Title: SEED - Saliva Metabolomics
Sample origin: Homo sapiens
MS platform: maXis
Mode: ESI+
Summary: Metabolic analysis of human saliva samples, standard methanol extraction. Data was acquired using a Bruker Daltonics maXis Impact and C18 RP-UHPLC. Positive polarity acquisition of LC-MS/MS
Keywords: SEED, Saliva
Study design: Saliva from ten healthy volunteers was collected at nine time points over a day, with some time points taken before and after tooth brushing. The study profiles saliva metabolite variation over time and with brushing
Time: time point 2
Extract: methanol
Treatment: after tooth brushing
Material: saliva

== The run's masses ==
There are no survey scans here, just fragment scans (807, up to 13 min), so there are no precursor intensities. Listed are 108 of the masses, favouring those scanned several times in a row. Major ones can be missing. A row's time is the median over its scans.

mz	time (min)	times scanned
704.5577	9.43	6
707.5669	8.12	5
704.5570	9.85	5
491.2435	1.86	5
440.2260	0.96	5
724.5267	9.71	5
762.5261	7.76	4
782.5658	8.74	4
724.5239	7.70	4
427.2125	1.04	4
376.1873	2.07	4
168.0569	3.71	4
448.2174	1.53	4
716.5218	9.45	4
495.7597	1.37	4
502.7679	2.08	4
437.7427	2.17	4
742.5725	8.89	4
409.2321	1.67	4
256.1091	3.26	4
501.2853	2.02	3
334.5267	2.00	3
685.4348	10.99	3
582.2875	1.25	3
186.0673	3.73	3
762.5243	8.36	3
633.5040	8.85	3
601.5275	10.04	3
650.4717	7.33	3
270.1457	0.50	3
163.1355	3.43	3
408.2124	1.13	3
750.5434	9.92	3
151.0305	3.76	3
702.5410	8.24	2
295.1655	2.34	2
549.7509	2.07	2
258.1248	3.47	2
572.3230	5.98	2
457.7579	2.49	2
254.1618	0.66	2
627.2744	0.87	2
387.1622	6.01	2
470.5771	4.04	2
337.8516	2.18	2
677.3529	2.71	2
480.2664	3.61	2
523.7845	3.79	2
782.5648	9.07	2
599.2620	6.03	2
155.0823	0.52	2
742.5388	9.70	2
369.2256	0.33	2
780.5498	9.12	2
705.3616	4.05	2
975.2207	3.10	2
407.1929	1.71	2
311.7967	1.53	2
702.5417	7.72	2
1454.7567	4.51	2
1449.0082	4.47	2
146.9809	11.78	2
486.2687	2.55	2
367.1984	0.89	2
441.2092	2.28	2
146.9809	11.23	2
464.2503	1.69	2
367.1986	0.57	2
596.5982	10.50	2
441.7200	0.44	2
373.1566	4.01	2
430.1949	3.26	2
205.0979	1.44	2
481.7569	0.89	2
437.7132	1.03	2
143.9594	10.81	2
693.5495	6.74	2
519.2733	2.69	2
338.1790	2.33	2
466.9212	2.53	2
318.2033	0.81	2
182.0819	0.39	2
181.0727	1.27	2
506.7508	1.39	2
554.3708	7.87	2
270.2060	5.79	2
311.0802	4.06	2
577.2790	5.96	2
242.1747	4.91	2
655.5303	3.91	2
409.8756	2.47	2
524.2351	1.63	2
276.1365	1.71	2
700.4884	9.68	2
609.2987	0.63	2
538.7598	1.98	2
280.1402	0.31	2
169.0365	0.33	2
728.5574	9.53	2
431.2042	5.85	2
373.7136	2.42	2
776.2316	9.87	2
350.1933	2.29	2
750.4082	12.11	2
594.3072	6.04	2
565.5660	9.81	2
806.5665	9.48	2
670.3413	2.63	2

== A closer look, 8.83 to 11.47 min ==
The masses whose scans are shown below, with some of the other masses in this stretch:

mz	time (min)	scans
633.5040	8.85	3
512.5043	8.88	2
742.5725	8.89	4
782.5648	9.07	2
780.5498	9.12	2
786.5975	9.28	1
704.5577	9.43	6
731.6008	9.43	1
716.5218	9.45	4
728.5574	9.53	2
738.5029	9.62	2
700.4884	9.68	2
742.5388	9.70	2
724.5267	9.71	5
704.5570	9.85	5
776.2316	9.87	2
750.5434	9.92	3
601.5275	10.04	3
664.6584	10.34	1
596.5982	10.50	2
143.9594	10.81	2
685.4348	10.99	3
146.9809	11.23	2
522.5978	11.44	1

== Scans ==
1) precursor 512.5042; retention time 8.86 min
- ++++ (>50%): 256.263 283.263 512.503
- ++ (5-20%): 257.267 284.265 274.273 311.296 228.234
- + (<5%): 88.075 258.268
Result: Ion formula C32H66NO3+; adduct and structure open. Confidence 0.99.
Assigned peaks:
- 228.234 C14H30NO+
- 256.263 C16H34NO+
- 274.273 C16H36NO2+
- 283.263 C18H35O2+
- 311.296 C20H39O2+
- 512.503 precursor

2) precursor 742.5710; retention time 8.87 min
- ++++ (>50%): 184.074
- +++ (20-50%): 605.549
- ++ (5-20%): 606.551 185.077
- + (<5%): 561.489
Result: ether phosphatidylcholine; PC O-34:3; C42H80NO7P; [M+H]+. Only the total of carbons and double bonds is known.
Assigned peaks:
- 184.074 C5H15NO4P+
- 561.489 C36H65O4+

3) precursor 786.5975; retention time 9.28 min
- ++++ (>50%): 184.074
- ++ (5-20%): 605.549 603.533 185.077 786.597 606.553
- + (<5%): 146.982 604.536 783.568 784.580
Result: Ion formula C44H85NO8P+; adduct and structure open. Confidence 0.98.
Assigned peaks:
- 184.074 C5H15NO4P+
- 786.597 precursor

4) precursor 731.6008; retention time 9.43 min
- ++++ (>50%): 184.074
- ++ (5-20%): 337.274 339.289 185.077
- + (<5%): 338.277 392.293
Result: Best ion formula, uncertain: C41H84N2O6P+. Another ion of the same compound would help confirm this. Confidence 0.57.
Assigned peaks:
- 184.074 C5H15NO4P+

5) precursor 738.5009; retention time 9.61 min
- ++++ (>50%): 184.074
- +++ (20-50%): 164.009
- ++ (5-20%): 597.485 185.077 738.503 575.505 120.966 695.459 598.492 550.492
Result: Best ion formula, uncertain: C39H74NNaO8P+. Confidence 0.78. Likely class: Glycerophospholipids.
Assigned peaks:
- 164.009 C2H8NNaO4P+
- 597.485 C37H66NaO4+
- 695.459 C37H69NaO8P+ loss of C2H5N
- 738.503 precursor

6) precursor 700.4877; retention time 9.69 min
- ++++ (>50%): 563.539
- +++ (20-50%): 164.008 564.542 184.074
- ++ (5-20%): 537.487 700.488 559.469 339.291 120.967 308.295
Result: Ion formula C36H72NNaO8P+; adduct and structure open. Confidence 0.99.
Assigned peaks:
- 164.008 C2H8NNaO4P+
- 559.469 C34H64NaO4+
- 563.539 C35H72NaO3+
- 700.488 precursor

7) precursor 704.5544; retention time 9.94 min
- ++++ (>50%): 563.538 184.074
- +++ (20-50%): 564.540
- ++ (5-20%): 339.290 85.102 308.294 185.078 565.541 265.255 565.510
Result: Ion formula C39H79NO7P+; adduct and structure open. Confidence 0.99. Likely class: Glycerophospholipids.
Assigned peaks:
- 85.102 C6H13+
- 184.074 C5H15NO4P+
- 265.255 C18H33O+
- 308.294 C20H38NO+
- 339.290 C21H39O3+
- 563.538 C37H71O3+

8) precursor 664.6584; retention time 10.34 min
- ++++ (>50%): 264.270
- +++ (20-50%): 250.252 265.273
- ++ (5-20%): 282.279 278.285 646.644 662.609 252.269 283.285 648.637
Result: [M+H]+ of Cer 43:1;O2, C43H85NO3 (rule-based lipid annotation).
Assigned peaks:
- 250.252 C17H32N+
- 252.269 C17H34N+
- 264.270 C18H34N+
- 278.285 C19H36N+
- 282.279 C18H36NO+
- 646.644 C43H84NO2+ loss of H2O
- 648.637 C42H82NO3+ loss of CH4

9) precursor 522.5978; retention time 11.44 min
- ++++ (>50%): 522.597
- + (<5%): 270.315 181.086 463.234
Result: Ion formula C36H76N+; adduct and structure open. Confidence 0.93.
Assigned peaks:
- 270.315 C18H40N+
- 522.597 precursor

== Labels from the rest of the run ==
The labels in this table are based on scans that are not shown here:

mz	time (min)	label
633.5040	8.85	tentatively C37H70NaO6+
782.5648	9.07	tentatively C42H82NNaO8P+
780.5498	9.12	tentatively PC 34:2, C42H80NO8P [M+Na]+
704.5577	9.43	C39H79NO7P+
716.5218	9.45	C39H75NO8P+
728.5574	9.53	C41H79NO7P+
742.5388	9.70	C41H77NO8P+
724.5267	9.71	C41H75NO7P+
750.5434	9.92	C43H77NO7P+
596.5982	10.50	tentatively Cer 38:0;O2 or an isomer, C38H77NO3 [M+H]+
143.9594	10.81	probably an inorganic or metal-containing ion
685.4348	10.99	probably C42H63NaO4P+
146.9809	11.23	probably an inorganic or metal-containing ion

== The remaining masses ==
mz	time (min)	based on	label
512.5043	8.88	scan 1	C32H66NO3+
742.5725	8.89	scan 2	PC O-34:3, C42H80NO7P [M+H]+
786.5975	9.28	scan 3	C44H85NO8P+
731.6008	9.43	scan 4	tentatively C41H84N2O6P+
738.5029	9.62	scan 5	tentatively C39H74NNaO8P+
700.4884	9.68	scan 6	C36H72NNaO8P+
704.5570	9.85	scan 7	C39H79NO7P+
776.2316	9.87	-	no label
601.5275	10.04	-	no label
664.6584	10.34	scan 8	Cer 43:1;O2, C43H85NO3 [M+H]+
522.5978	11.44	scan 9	C36H76N+